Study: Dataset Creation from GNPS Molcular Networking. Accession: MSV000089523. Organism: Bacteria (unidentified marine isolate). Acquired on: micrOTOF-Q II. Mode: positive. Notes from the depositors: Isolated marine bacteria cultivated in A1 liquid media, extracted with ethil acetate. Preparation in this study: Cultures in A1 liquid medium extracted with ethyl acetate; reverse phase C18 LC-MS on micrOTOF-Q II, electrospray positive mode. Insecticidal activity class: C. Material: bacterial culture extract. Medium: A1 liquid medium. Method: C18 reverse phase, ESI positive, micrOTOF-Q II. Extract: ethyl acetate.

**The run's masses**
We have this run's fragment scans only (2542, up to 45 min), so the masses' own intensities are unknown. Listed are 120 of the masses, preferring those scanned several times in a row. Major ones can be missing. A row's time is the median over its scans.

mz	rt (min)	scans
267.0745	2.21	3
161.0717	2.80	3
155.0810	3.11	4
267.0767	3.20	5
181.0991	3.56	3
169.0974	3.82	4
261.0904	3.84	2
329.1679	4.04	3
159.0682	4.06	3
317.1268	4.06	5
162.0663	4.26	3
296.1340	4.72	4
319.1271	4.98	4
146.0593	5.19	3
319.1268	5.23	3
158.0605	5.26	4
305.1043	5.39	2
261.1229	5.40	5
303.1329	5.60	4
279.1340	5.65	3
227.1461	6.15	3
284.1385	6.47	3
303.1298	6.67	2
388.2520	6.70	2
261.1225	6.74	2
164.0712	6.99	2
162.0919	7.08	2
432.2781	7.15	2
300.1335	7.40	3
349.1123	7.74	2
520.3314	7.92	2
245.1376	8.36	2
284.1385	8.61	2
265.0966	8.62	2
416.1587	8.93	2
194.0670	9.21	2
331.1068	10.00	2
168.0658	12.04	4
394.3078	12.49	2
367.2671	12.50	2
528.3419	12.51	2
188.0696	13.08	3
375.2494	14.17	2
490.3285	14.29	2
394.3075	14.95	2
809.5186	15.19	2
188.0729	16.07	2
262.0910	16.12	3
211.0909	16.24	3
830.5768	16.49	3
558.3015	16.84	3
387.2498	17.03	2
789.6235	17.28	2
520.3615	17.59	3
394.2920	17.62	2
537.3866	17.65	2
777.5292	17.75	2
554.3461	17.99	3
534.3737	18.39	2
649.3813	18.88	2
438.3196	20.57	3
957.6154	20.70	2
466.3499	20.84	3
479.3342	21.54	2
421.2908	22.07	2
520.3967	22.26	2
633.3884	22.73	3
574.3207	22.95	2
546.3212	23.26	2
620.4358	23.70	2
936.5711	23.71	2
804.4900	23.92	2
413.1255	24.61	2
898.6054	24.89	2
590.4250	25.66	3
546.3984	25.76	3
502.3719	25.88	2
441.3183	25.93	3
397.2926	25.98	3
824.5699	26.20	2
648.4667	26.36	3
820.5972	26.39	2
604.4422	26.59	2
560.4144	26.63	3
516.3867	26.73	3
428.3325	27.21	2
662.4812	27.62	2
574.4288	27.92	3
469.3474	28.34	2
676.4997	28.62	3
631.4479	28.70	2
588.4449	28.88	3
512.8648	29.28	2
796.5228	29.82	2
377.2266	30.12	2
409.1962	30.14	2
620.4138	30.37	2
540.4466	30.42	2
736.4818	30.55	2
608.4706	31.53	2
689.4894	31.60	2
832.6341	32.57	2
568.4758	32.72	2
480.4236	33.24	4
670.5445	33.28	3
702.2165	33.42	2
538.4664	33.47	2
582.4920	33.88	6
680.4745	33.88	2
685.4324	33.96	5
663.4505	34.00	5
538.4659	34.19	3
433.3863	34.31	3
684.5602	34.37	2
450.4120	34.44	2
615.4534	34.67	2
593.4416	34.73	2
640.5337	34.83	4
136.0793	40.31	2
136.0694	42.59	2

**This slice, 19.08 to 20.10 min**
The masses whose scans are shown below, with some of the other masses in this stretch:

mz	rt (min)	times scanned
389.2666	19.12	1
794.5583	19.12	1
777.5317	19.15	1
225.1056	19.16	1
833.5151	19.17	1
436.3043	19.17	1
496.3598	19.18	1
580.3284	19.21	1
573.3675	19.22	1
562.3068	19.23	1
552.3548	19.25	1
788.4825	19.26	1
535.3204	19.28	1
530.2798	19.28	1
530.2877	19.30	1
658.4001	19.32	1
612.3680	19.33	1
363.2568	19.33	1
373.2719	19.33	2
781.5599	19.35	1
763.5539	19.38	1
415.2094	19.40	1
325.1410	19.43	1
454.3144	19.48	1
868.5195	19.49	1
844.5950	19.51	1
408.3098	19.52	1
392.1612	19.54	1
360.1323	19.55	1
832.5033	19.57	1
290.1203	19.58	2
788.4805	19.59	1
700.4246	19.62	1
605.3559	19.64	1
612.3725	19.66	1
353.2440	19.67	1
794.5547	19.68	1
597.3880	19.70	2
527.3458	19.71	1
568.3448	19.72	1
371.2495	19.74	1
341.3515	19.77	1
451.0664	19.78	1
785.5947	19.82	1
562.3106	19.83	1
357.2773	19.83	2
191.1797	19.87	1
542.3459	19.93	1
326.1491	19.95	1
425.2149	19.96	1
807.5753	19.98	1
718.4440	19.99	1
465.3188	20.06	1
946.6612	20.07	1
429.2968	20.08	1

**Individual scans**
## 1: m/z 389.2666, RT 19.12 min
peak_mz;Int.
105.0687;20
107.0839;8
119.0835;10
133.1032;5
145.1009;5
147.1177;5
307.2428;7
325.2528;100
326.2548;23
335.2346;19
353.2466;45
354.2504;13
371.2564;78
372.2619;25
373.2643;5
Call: The ion is C24H37O4+. (p = 1.00).
Assigned peaks:
105.0687 = C8H9+
107.0839 = C8H11+
119.0835 = C9H11+
145.1009 = C11H13+
147.1177 = C11H15+
307.2428 = C23H31+
325.2528 = C23H33O+ (CH2O2 + H2O lost)
335.2346 = C24H31O+ (3 H2O lost)
353.2466 = C24H33O2+ (2 H2O lost)
371.2564 = C24H35O3+ (H2O lost)

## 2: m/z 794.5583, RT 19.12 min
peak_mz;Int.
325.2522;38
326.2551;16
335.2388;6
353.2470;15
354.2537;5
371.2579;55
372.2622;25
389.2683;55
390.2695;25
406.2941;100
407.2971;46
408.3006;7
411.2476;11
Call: [2M+NH4]+ of C24H36O4; best candidate, uncertain: 3,12-Diketocholanic acid, CC(CCC(=O)O)C1CCC2C3CCC4CC(=O)CCC4(C)C3CC(=O)C12C. Another ion of the same compound would help confirm this. (p = 0.57).
Assigned peaks:
325.2522 = C23H33O+
353.2470 = C24H33O2+
371.2579 = C24H35O3+
389.2683 = C24H37O4+
406.2941 = C24H40NO4+
411.2476 = C26H35O4+

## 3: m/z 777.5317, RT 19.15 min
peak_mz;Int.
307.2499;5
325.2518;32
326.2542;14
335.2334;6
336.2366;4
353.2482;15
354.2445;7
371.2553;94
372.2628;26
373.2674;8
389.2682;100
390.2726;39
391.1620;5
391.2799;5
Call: Appears at about the same time as scan 2, and together they fit one molecule, C24H36O4, as [2M+NH4]+ there and [2M+H]+ here. The ion is then C48H73O8+.
Assigned peaks:
307.2499 = C16H35O5+
325.2518 = C23H33O+
335.2334 = C24H31O+
371.2553 = C24H35O3+
389.2682 = C24H37O4+
391.2799 = C24H39O4+

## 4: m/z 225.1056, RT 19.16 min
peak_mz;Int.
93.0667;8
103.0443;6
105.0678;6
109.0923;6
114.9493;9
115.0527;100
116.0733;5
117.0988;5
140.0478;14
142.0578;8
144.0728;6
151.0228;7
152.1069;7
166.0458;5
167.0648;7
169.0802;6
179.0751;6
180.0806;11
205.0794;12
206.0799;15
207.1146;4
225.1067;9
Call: Formula candidates: C11H17N2OS+, score 0.14. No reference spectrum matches.

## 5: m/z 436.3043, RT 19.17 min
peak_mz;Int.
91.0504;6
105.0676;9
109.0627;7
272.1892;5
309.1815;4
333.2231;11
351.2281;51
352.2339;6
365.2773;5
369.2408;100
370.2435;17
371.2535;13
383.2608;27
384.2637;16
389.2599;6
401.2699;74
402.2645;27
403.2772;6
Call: The ion is C25H42NO5+. (p = 0.97).
Assigned peaks:
105.0676 = C8H9+
109.0627 = C7H9O+
333.2231 = C24H29O+
351.2281 = C24H31O2+
369.2408 = C24H33O3+
371.2535 = C24H35O3+
383.2608 = C25H35O3+ (2 H2O + NH3 lost)
401.2699 = C25H37O4+ (H2O + NH3 lost)
402.2645 = C24H36NO4+

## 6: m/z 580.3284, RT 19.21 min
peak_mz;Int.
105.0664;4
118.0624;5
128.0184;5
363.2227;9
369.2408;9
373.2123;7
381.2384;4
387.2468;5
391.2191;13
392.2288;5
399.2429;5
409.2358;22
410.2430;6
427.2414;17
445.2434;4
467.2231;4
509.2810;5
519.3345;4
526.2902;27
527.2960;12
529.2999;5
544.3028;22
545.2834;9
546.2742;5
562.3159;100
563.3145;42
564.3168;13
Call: Neutral losses: H2O to 562.3159, 2 H2O to 544.3028, 3 H2O to 526.2902. Formula candidates: C27H51NO10P+, score 0.45. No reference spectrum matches.

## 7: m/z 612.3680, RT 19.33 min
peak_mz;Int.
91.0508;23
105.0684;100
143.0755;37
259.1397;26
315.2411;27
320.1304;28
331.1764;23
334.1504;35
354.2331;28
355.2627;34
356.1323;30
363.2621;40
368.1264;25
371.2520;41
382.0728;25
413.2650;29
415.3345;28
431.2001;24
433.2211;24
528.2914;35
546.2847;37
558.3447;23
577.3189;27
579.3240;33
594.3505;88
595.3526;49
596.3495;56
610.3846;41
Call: Neutral losses: H2O to 594.3505. No formula scored well. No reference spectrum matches.

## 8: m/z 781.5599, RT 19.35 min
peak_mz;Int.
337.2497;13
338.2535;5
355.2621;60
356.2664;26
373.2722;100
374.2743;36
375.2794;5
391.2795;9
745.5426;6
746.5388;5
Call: The ion is C48H77O8+. (p = 1.00). Likely class: Steroids and steroid derivatives.
Assigned peaks:
337.2497 = C24H33O+
355.2621 = C24H35O2+
373.2722 = C24H37O3+
391.2795 = C24H39O4+
745.5426 = C48H73O6+ (2 H2O lost)

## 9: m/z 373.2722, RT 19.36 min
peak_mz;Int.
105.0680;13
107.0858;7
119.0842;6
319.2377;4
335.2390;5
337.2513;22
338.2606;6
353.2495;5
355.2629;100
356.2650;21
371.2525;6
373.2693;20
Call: Best ion formula, uncertain: C24H37O3+. May be an in-source fragment. (p = 0.84).
Assigned peaks:
105.0680 = C8H9+
107.0858 = C8H11+
119.0842 = C9H11+
319.2377 = C24H31+ (3 H2O lost)
337.2513 = C24H33O+ (2 H2O lost)
355.2629 = C24H35O2+ (H2O lost)
373.2693 = C24H37O3+ (precursor)

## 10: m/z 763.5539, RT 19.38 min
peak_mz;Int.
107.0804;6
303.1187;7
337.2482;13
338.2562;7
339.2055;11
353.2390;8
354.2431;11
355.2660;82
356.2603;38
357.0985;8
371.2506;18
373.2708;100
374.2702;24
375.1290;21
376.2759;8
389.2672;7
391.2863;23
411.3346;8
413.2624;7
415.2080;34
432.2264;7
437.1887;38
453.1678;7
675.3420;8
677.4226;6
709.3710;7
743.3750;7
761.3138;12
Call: The ion is C48H75O7+. Another ion of the same compound would help confirm this. (p = 0.91).
Assigned peaks:
337.2482 = C24H33O+
339.2055 = C26H27+
357.0985 = C19H17O7+
373.2708 = C24H37O3+
389.2672 = C24H37O4+
391.2863 = C24H39O4+
413.2624 = C26H37O4+
437.1887 = C26H29O6+

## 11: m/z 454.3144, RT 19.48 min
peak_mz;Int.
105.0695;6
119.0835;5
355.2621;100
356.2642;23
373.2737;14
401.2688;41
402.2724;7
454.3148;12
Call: Ion C25H44NO6+, likely [M+NH4]+ of C25H40O6; structure open. (p = 0.98). Likely class: Steroids and steroid derivatives.
Possible structures for C25H40O6 [M+NH4]+ (probability):
CC(CCC(=O)O)C1CCC2C3C(O)CC4CC(OC=O)CCC4(C)C3CC(O)C12C (in silico) 8%
CC(CC(C(=O)O)C(=O)O)C1CCC2C3CCC4CC(O)CCC4(C)C3CC(O)C12C 6%
something else 86%
Assigned peaks:
105.0695 = C8H9+
119.0835 = C9H11+
355.2621 = C24H35O2+
373.2737 = C24H37O3+
401.2688 = C25H37O4+ (2 H2O + NH3 lost)
454.3148 = C25H44NO6+ (precursor)

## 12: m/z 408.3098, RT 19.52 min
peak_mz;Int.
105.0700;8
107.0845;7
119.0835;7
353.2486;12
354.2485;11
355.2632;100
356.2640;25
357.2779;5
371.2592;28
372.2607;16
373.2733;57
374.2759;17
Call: Ion C24H42NO4+, likely [M+NH4]+ of C24H38O4; structure open. (p = 0.92). Likely class: Steroids and steroid derivatives.
Assigned peaks:
105.0700 = C8H9+
107.0845 = C8H11+
119.0835 = C9H11+
355.2632 = C24H35O2+ (2 H2O + NH3 lost)
373.2733 = C24H37O3+ (H2O + NH3 lost)

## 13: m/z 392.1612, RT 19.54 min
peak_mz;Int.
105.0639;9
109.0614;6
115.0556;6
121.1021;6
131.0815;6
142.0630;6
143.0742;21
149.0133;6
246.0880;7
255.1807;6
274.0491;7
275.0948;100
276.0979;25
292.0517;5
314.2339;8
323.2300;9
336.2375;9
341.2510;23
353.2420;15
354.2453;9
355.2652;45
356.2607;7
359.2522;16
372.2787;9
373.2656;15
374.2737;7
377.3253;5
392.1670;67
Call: By mass alone: 121.1021 C9H13+, 105.0639 C3H9N2O2+. No formula scored well. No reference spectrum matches.

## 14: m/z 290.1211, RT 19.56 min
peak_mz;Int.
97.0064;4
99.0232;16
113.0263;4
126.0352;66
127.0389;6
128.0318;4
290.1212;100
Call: Best ion formula, uncertain: C16H20NO2S+. (p = 0.53).
Assigned peaks:
126.0352 = C6H8NS+
290.1212 = C16H20NO2S+ (precursor)

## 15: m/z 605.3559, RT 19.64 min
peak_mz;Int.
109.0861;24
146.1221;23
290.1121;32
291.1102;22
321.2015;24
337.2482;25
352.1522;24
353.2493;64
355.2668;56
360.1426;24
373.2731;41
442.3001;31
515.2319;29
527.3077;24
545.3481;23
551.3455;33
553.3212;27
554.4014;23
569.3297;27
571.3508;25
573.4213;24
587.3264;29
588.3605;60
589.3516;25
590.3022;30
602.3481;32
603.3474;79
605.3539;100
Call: Neutral losses: 2 H2O to 569.3297, C6H6 to 527.3077. No formula scored well. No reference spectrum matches.

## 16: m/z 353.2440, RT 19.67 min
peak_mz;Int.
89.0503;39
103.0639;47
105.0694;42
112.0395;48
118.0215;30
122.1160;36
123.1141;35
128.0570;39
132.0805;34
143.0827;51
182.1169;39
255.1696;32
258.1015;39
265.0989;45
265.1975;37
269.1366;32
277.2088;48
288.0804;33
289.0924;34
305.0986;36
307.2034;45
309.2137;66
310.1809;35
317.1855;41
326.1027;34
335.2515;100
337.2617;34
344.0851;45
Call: Neutral losses: C2H6O to 307.2034. By mass alone: 112.0395 C5H6NO2+. No formula scored well. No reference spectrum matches.

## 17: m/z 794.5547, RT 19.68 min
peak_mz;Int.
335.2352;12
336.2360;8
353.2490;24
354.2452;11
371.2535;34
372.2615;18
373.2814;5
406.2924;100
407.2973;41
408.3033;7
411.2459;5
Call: Best ion formula, uncertain: C48H76NO8+. Another ion of the same compound would help confirm this. (p = 0.73).
Assigned peaks:
335.2352 = C24H31O+
336.2360 = C16H34NO6+
371.2535 = C24H35O3+
406.2924 = C24H40NO4+

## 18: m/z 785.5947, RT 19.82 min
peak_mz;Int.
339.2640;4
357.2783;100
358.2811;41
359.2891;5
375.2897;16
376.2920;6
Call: The ion is C48H81O8+. (p = 1.00). Likely class: Steroids and steroid derivatives.
Assigned peaks:
339.2640 = C24H35O+
357.2783 = C24H37O2+
359.2891 = C24H39O2+
375.2897 = C24H39O3+

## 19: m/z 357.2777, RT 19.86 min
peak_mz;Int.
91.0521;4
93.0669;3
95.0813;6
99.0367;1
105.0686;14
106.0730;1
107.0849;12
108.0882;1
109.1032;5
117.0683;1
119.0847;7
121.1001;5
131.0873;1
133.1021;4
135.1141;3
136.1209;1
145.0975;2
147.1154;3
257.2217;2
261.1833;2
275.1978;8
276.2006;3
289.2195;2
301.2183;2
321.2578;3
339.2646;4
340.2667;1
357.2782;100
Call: Best ion formula, uncertain: C24H37O2+. (p = 0.59).
Assigned peaks:
91.0521 = C7H7+
105.0686 = C8H9+
107.0849 = C8H11+
117.0683 = C9H9+
119.0847 = C9H11+
121.1001 = C9H13+
133.1021 = C10H13+
147.1154 = C11H15+
261.1833 = C17H25O2+ (C7H12 lost)
275.1978 = C18H27O2+ (C6H10 lost)
301.2183 = C20H29O2+ (C4H8 lost)
321.2578 = C24H33+ (2 H2O lost)
339.2646 = C24H35O+ (H2O lost)
357.2782 = C24H37O2+ (precursor)

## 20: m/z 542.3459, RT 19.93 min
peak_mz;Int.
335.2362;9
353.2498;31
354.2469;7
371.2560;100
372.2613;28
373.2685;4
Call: Ion C32H48NO6+, likely [M+NH4]+ of C32H44O6; structure open. (p = 0.94). Likely class: Steroids and steroid derivatives.
Assigned peaks:
335.2362 = C24H31O+
353.2498 = C24H33O2+
371.2560 = C24H35O3+
373.2685 = C24H37O3+

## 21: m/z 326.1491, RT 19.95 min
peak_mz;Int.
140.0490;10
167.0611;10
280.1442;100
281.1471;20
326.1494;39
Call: Ion C18H20N3O3+, likely [M+H]+ of C18H19N3O3; structure open. (p = 1.00).
Possible structures for C18H19N3O3 [M+H]+ (probability):
CC(C)CC(NC(=O)c1cc2c(cn1)[nH]c1ccccc12)C(=O)O 9%
CCC(C)C(NC(=O)c1cc2c(cn1)[nH]c1ccccc12)C(=O)O 5%
something else 86%
Assigned peaks:
140.0490 = C10H6N+
167.0611 = C11H7N2+
280.1442 = C17H18N3O+ (CH2O2 lost)
326.1494 = C18H20N3O3+ (precursor)

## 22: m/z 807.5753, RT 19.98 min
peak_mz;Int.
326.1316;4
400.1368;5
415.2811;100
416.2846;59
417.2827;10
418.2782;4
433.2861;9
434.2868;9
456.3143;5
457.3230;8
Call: The ion is C48H80NaO8+. (p = 0.97). Likely class: Steroids and steroid derivatives.
Assigned peaks:
457.3230 = C27H46NaO4+

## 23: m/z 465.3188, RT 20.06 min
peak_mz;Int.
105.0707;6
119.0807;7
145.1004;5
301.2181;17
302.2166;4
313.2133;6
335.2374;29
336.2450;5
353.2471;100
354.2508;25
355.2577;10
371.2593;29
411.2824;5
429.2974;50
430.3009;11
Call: Neutral losses: 2 H2O to 429.2974. No formula scored well. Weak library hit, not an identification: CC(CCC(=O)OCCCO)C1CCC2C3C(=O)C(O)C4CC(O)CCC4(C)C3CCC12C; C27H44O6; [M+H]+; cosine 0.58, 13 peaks. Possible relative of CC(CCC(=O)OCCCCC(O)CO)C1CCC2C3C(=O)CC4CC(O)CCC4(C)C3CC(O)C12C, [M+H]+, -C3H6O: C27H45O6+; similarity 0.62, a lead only.

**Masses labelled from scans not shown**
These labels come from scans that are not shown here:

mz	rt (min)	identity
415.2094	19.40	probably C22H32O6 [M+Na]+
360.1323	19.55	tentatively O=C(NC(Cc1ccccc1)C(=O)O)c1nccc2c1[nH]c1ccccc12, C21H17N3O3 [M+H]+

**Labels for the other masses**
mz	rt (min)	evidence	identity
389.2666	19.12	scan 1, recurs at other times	C24H37O4+ (perhaps background, or a peak's tail)
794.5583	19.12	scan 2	tentatively 3,12-Diketocholanic acid, C24H36O4 [2M+NH4]+
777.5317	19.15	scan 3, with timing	probably [2M+H]+ of the molecule that gives 794.5583 (tentatively 3,12-Diketocholanic acid)
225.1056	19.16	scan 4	no label
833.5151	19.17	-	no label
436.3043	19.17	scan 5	C25H42NO5+
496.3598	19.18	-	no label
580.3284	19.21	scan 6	no label
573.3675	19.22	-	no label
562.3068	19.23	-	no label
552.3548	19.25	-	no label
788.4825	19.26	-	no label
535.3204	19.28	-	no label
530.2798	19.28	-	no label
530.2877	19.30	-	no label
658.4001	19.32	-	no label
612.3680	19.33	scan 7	no label
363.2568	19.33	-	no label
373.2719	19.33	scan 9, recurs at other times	tentatively C24H37O3+ (perhaps background, or a peak's tail)
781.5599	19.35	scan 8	C48H77O8+
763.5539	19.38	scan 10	probably C48H75O7+
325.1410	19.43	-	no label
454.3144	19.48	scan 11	probably C25H40O6 [M+NH4]+
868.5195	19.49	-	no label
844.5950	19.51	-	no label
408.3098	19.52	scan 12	probably C24H38O4 [M+NH4]+
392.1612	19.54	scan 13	no label
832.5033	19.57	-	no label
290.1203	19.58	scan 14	tentatively C16H20NO2S+
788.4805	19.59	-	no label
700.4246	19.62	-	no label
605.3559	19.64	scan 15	no label
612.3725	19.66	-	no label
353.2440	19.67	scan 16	no label
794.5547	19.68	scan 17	tentatively C48H76NO8+
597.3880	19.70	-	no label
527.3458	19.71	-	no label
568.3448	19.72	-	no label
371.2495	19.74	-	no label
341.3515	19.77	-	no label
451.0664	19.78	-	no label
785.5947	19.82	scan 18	C48H81O8+
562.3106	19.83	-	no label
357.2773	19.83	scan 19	tentatively C24H37O2+
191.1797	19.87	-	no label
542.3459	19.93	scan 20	probably C32H44O6 [M+NH4]+
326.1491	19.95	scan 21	probably C18H19N3O3 [M+H]+
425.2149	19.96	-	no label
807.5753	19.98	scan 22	C48H80NaO8+
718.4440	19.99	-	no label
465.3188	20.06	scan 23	no label
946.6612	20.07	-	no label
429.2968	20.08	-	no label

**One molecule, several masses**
- At 19.12 min, 2 masses probably come from one molecule, tentatively 3,12-Diketocholanic acid (C24H36O4): 794.5583 [2M+NH4]+ and 777.5317 [2M+H]+.